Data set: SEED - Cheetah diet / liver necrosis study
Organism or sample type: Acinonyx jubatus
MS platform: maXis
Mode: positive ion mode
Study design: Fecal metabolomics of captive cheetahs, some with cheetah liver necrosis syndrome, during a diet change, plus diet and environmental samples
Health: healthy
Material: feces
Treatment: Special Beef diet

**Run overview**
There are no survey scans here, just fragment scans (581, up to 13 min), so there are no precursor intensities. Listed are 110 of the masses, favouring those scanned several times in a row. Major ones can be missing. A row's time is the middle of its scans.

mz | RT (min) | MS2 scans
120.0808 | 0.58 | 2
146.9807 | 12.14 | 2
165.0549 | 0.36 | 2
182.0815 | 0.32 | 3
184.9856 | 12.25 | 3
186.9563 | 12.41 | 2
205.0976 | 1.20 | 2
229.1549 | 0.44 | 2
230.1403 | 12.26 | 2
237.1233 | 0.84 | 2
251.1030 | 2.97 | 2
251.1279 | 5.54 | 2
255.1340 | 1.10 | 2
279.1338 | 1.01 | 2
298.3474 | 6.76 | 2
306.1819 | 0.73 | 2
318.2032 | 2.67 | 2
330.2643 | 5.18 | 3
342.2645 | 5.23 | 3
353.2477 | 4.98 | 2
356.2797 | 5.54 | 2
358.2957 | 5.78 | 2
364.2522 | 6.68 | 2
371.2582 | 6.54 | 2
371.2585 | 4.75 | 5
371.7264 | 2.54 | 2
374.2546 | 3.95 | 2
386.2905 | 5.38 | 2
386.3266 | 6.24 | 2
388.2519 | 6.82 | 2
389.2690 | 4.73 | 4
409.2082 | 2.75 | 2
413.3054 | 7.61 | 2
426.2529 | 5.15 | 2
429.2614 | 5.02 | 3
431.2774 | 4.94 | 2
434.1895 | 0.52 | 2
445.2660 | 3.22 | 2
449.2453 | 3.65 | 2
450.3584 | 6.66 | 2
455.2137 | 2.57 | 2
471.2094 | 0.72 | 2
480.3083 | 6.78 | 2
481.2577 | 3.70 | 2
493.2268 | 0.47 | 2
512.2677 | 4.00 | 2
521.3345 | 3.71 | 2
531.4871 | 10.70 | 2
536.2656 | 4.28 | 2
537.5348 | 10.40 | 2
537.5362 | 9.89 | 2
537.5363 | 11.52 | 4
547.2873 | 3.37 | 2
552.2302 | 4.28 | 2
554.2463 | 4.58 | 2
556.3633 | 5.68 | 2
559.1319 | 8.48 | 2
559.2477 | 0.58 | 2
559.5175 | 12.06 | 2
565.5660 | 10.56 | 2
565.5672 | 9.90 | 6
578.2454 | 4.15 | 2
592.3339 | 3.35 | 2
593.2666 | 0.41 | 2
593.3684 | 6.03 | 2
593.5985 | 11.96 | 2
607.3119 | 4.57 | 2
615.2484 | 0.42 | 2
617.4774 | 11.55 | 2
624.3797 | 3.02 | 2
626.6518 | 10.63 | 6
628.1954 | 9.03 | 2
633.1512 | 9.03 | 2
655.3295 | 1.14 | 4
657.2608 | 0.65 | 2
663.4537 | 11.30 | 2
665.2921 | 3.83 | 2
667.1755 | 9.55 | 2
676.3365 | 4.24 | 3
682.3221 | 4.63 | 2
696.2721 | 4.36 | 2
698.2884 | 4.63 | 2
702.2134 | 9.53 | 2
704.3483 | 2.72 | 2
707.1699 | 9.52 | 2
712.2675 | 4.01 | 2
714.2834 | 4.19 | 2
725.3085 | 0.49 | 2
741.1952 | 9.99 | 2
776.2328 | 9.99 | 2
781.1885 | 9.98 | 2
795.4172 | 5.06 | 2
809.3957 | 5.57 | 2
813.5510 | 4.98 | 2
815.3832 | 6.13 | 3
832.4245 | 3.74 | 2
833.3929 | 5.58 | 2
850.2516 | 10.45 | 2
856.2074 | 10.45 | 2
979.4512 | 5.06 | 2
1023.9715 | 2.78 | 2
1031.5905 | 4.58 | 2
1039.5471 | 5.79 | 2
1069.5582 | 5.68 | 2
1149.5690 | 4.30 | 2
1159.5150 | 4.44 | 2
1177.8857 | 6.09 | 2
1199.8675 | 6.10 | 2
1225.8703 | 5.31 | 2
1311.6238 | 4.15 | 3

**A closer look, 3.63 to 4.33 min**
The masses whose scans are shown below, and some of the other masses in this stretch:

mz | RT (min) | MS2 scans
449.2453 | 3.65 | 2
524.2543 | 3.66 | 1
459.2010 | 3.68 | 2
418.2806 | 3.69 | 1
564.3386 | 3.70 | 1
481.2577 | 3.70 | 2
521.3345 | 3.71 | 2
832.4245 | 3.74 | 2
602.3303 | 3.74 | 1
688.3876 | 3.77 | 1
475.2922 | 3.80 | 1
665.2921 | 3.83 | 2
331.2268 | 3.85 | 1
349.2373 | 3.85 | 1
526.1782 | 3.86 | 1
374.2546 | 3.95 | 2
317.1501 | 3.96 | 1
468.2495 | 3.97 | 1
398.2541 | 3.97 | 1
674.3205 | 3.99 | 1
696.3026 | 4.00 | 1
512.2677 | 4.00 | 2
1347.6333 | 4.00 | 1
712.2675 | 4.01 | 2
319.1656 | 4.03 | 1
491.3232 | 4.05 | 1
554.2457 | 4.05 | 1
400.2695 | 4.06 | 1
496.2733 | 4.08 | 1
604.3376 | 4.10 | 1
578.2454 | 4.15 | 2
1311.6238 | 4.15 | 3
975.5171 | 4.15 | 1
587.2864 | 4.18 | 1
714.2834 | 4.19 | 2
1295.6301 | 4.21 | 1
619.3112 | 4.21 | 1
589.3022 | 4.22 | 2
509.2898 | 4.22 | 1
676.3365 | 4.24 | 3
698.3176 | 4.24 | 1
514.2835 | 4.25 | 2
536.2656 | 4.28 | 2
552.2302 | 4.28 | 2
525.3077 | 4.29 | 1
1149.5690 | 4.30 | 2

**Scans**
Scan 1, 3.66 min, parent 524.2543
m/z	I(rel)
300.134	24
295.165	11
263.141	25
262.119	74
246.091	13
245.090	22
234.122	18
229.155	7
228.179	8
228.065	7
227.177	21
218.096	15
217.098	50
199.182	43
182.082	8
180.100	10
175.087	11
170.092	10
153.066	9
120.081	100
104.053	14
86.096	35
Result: Assigned ions: 262.119 C13H16N3O3+, 217.098 C12H13N2O2+, 199.182 C11H23N2O+, 120.081 C8H10N+. C24H38N5O6S+; most likely C24H37N5O6S as [M+H]+. No structure assigned. (p = 0.95). Class: Polypeptides.
Candidates for C24H37N5O6S [M+H]+, with the chance of each: CCC(C)C(NC(=O)C(CCSC)NC(=O)C(CC(N)=O)NC(=O)C(N)Cc1ccccc1)C(=O)O (in silico) 9% | CSCCC(NC(=O)C(CC(N)=O)NC(=O)C(N)Cc1ccccc1)C(=O)NC(CC(C)C)C(=O)O (in silico) 5% | not listed 86%

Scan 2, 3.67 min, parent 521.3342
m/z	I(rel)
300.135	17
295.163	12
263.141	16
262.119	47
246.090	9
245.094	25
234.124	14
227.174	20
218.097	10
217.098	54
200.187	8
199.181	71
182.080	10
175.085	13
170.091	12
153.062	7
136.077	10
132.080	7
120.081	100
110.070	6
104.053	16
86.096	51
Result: C27H45N4O6+; most likely C27H44N4O6 as [M+H]+. No structure assigned. A better scan would help confirm this. (p = 0.92)

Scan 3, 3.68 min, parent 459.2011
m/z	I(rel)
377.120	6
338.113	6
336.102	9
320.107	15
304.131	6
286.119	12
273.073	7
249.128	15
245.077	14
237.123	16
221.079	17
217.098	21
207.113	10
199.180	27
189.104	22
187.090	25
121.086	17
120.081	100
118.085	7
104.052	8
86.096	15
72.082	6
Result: Small ions: 120.081 C8H10N+. Commonly read as 120.081 (phenylalanine immonium), though other structures fit.

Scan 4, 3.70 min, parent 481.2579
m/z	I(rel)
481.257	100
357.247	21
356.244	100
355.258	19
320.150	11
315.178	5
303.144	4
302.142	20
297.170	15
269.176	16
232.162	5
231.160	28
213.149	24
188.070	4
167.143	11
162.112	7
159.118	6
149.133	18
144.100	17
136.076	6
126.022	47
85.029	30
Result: Assigned product ions: 356.244 C19H34NO5+, 126.022 C2H8NO3S+, 85.029 C4H5O2+. C21H41N2O8S+; most likely C21H40N2O8S as [M+H]+. No structure assigned. (p = 0.96). Class: Fatty Acyls.
Candidates for C21H40N2O8S [M+H]+, with the chance of each: C[N+](C)(C)CC(CC(=O)[O-])OC(=O)CCCCCCCCCCC(=O)NCCS(=O)(=O)O (in silico) 22% | not listed 78%

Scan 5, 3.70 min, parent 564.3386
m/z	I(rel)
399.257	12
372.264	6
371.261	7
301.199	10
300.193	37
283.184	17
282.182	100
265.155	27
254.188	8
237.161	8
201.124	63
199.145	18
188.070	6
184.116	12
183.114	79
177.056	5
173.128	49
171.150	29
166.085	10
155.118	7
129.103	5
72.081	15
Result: Tentative composition C28H46N5O7+. This ion alone may not settle the call. (p = 0.57)

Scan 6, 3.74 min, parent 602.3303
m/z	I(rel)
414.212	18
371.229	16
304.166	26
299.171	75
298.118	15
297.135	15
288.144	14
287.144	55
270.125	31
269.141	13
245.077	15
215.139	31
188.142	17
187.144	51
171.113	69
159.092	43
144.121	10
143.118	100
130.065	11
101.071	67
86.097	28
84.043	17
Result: Assigned ions: 299.171 C13H23N4O4+, 171.113 C8H15N2O2+, 143.118 C7H15N2O+. C29H44N7O7+; most likely C29H43N7O7 as [M+H]+. No structure assigned. (p = 0.98).
Candidates for C29H43N7O7 [M+H]+, with the chance of each: CC(C)CC(NC(=O)CN)C(=O)NC(CCC(N)=O)C(=O)NC(Cc1c[nH]c2ccccc12)C(=O)NC(C(=O)O)C(C)C (in silico) 7% | CCC(C)C(NC(=O)CN)C(=O)NC(CCC(N)=O)C(=O)NC(Cc1c[nH]c2ccccc12)C(=O)NC(C(=O)O)C(C)C (in silico) 5% | not listed 88%

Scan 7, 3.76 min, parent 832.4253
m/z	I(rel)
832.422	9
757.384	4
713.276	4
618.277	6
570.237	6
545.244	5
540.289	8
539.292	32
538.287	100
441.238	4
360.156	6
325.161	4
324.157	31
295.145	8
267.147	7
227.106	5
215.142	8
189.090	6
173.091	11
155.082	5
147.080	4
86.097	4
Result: Assigned ions: 570.237 C31H32N5O6+, 538.287 C25H40N5O8+, 295.145 C18H19N2O2+, 189.090 C12H13O2+. C43H58N7O10+; most likely C43H57N7O10 as [M+H]+. No structure assigned. (p = 0.90).
Candidates for C43H57N7O10 [M+H]+, with the chance of each: CC(C)C(NC(=O)C1CCCN1C(=O)C(CCC(=O)O)NC(=O)C1CCCN1C(=O)C1CCCN1C(=O)C(Cc1ccccc1)NC(=O)C(N)Cc1ccccc1)C(=O)O (in silico) 18% | not listed 82%

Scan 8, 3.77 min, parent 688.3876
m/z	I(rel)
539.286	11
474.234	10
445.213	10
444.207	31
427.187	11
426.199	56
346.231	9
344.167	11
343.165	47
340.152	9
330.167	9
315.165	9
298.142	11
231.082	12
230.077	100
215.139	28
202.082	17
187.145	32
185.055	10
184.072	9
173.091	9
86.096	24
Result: Fragment formulas: 426.199 C18H28N5O7+, 343.165 C19H23N2O4+, 230.077 C8H12N3O5+. C30H54N7O11+; most likely C30H53N7O11 as [M+H]+. No structure assigned. (p = 0.96)

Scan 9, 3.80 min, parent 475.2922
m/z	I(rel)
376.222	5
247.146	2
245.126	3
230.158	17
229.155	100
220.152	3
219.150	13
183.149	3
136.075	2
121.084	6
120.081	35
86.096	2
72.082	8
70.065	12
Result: Assigned ions: 376.222 C20H30N3O4+, 229.155 C11H21N2O3+, 219.150 C13H19N2O+, 120.081 C8H10N+, 70.065 C4H8N+. C25H39N4O5+; most likely C25H38N4O5 as [M+H]+. No structure assigned. (p = 0.99).
Candidates for C25H38N4O5 [M+H]+, with the chance of each: CCC(C)C(NC(=O)C1CCCN1C(=O)C(Cc1ccccc1)NC(=O)C(N)C(C)C)C(=O)O (in silico) 12% | CC(C)CC(NC(=O)C1CCCN1C(=O)C(Cc1ccccc1)NC(=O)C(N)C(C)C)C(=O)O (in silico) 5% | not listed 83%

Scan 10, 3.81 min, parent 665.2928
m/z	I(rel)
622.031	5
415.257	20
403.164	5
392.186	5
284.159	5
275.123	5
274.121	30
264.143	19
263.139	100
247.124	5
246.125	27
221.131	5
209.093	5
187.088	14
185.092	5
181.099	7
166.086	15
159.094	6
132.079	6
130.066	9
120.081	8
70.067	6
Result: Small ions: 130.066 C9H8N+, 120.081 C8H10N+.

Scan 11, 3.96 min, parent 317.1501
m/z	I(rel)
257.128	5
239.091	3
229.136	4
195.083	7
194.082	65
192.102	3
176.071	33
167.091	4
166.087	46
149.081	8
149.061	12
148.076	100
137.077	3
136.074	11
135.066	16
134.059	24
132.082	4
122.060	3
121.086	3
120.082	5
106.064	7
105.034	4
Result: Assigned product ions: 194.082 C10H12NO3+, 176.071 C10H10NO2+, 166.087 C9H12NO2+, 148.076 C9H10NO+, 135.066 C5H11O4+, 134.059 C8H8NO+. C17H21N2O4+; most likely C17H20N2O4 as [M+H]+. No structure assigned. (p = 0.86).
Candidates for C17H20N2O4 [M+H]+, with the chance of each: Cc1c(C=O)[nH]c(Cc2[nH]c(C=O)c(C)c2CCC(=O)O)c1C (in silico) 13% | Cc1c(C=O)[nH]c(Cc2[nH]c(C=O)c(CCC(=O)O)c2C)c1C (in silico) 3% | not listed 84%

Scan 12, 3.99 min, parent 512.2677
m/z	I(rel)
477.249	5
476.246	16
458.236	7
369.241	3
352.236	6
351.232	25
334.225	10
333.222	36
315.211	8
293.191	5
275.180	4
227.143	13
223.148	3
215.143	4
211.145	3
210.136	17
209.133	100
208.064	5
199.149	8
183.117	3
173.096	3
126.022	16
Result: Peaks explained: 351.232 C24H31O2+, 333.222 C24H29O+, 209.133 C16H17+. Level 3: related to the [M+H-H2O]+ ion of Taurocholic acid, CC(CCC(=O)NCCS(=O)(=O)O)C1CCC2C3C(O)CC4CC(O)CCC4(C)C3CC(O)C12C, with +O -H2 (+13.9793 Da). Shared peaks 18, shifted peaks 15. Ion formula C26H42NO7S+. The scaffold is a hypothesis.

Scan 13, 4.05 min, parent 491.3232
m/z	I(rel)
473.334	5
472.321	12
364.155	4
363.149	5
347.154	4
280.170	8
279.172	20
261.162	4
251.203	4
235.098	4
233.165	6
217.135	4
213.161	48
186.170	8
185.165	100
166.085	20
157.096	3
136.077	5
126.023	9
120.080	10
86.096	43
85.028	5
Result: Fragment formulas: 233.165 C14H21N2O+, 217.135 C13H17N2O+, 185.165 C10H21N2O+, 86.096 C5H12N+, 85.028 C4H5O2+. C26H43N4O5+; most likely C26H42N4O5 as [M+H]+. No structure assigned. (p = 0.97) Class: Polypeptides.

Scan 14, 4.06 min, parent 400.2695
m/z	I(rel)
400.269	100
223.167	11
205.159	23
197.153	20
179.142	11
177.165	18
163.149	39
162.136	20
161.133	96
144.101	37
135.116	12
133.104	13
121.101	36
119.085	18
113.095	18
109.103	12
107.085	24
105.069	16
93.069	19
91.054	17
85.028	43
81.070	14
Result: Peaks explained: 161.133 C12H17+, 85.028 C4H5O2+. CAR 14:2;O2, C21H37NO6, [M+H]+; acylcarnitine by its class-specific fragments.

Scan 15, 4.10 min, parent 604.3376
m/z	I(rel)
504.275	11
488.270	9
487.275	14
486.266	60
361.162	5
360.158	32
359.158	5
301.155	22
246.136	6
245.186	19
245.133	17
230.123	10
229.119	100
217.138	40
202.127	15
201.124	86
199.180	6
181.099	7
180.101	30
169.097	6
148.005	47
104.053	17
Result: Peaks explained: 229.119 C10H17N2O4+, 201.124 C9H17N2O3+. C27H50N5O8S+; most likely C27H49N5O8S as [M+H]+. No structure assigned. (p = 0.96) Class: Carboxylic acids and derivatives.

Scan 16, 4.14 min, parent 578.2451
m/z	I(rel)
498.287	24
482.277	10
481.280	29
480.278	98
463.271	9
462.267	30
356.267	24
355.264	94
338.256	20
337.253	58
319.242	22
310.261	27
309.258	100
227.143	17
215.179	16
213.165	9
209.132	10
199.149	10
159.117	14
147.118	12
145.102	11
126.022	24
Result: C26H44NO9S2+; most likely C26H43NO9S2 as [M+H]+. No structure assigned. (p = 0.91). Class: Steroids and steroid derivatives.
Candidates for C26H43NO9S2 [M+H]+, with the chance of each: CC(CCC(=O)NCCS(=O)(=O)O)C1CCC2C3CCC4CC(OS(=O)(=O)O)CCC4(C)C3CC(=O)C12C (in silico) 15% | not listed 85%

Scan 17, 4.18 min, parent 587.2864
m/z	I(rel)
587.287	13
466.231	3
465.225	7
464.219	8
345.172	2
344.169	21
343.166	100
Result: Assigned ions: 464.219 C26H30N3O5+, 343.166 C19H23N2O4+. C33H39N4O6+; most likely C33H38N4O6 as [M+H]+. No structure assigned. (p = 0.98). Class: Tetrapyrroles and derivatives.
Candidates for C33H38N4O6 [M+H]+, with the chance of each: C=CC1=C(C)C(Cc2[nH]c(C=C3N=C(CC4NC(=O)C(C)=C4C=C)C(C)=C3CCC(=O)O)c(CCC(=O)O)c2C)NC1=O (in silico) 13% | not listed 87%

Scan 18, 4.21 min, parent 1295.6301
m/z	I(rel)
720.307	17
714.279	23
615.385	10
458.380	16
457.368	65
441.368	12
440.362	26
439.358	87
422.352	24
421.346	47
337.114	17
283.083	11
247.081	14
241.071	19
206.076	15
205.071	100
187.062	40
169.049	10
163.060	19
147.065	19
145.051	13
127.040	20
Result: C61H99O29+; most likely C61H98O29 as [M+H]+. No structure assigned. (p = 0.94)

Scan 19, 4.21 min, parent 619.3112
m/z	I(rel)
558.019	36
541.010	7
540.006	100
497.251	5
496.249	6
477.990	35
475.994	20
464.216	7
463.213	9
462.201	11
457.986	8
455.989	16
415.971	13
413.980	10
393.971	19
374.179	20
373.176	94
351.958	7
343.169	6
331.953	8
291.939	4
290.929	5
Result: Fragments: 463.213 C28H31O6+, 462.201 C26H28N3O5+, 373.176 C20H25N2O5+. C34H43N4O7+; most likely C34H42N4O7 as [M+H]+. No structure assigned. Much of the strong signal is not assigned to this ion.

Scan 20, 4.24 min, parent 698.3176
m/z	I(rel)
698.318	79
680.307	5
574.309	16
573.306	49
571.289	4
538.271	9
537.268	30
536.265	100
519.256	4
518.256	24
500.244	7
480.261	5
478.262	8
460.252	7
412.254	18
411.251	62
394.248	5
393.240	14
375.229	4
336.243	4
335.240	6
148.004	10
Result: Assigned ions: 536.265 C26H43NNaO7S+, 518.256 C26H41NNaO6S+, 411.251 C24H36NaO4+. C32H53NNaO12S+; most likely C32H53NO12S as [M+Na]+. No structure assigned. (p = 0.98) Class: Steroids and steroid derivatives.

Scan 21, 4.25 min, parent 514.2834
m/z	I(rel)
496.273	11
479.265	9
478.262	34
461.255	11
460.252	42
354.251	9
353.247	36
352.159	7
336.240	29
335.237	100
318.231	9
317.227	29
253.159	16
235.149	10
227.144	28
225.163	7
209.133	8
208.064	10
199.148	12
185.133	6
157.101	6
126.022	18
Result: Assigned ions: 478.262 C26H40NO5S+, 460.252 C26H38NO4S+, 353.247 C24H33O2+, 335.237 C24H31O+, 317.227 C24H29+, 227.144 C16H19O+. [M+H]+ of C26H43NO7S, probably 7-oxo-taurodeoxycholate, CC(CCC(=O)NCCS(=O)(=O)O)C1CCC2C3C(=O)CC4CC(O)CCC4(C)C3CC(O)C12C. (p = 0.70). Class: Steroids and steroid derivatives.
Candidates for C26H43NO7S [M+H]+, with the chance of each: 7-oxo-taurodeoxycholate, CC(CCC(=O)NCCS(=O)(=O)O)C1CCC2C3C(=O)CC4CC(O)CCC4(C)C3CC(O)C12C 70% | not listed 30%

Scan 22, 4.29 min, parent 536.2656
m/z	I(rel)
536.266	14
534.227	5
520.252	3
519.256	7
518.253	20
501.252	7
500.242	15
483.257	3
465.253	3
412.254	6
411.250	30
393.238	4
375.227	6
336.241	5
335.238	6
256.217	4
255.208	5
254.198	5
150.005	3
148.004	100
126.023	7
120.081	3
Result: Appears at about the same time as scan 21, and together they fit one molecule, C26H43NO7S, as [M+H]+ there and [M+Na]+ here. So this ion is probably C26H43NNaO7S+.

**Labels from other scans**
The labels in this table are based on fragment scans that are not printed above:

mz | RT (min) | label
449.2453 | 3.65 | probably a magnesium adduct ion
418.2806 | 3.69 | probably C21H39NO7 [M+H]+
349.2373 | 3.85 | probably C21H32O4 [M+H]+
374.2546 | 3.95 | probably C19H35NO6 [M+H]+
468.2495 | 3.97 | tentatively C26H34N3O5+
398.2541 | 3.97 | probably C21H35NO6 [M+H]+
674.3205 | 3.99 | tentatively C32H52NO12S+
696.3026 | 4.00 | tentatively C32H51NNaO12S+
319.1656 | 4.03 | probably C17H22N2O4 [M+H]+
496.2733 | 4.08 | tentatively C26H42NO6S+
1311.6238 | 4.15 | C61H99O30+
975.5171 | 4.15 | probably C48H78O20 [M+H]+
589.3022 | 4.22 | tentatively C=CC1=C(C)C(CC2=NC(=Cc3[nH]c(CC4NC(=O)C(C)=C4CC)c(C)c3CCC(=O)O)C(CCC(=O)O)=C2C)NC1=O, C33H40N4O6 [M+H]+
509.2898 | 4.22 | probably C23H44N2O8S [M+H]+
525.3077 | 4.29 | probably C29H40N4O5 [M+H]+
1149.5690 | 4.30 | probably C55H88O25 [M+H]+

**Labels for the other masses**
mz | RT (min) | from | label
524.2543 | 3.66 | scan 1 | probably C24H37N5O6S [M+H]+
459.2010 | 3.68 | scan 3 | unknown
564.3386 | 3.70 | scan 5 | tentatively C28H46N5O7+
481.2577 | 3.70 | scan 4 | probably C21H40N2O8S [M+H]+
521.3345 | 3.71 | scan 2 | probably C27H44N4O6 [M+H]+
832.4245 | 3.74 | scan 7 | probably C43H57N7O10 [M+H]+
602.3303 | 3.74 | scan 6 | probably C29H43N7O7 [M+H]+
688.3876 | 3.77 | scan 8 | probably C30H53N7O11 [M+H]+
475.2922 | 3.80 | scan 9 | probably C25H38N4O5 [M+H]+
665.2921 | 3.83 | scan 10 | unknown
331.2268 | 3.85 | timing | probably [M+H-H2O]+ of the molecule that gives 349.2373 (C21H32O4)
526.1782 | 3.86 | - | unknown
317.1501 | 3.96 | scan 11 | probably C17H20N2O4 [M+H]+
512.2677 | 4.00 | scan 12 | C26H42NO7S+
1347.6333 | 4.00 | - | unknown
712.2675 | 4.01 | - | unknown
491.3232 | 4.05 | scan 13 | probably C26H42N4O5 [M+H]+
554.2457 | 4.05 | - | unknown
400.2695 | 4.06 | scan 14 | CAR 14:2;O2, C21H37NO6 [M+H]+
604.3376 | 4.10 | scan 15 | probably C27H49N5O8S [M+H]+
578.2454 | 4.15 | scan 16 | probably C26H43NO9S2 [M+H]+
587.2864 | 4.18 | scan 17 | probably C33H38N4O6 [M+H]+
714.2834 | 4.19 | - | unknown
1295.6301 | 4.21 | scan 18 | probably C61H98O29 [M+H]+
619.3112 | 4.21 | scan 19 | probably C34H42N4O7 [M+H]+ (the spectrum may be mixed)
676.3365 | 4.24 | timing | probably [M+H]+ of the molecule that gives 698.3176 (C32H53NO12S)
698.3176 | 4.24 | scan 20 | probably C32H53NO12S [M+Na]+
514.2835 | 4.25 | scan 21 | likely 7-oxo-taurodeoxycholate, C26H43NO7S [M+H]+
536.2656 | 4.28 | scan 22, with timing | probably [M+Na]+ of the molecule that gives 514.2835 (likely 7-oxo-taurodeoxycholate)
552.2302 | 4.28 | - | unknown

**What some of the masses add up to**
- At 3.85 min, 2 masses probably come from one molecule, C21H32O4: 349.2373 [M+H]+ and 331.2268 [M+H-H2O]+.
- At 4.24 min, 2 masses probably come from one molecule, C32H53NO12S: 698.3176 [M+Na]+ and 676.3365 [M+H]+.
- At 4.25 min, 2 masses probably come from one molecule, likely 7-oxo-taurodeoxycholate (C26H43NO7S): 514.2835 [M+H]+ and 536.2656 [M+Na]+.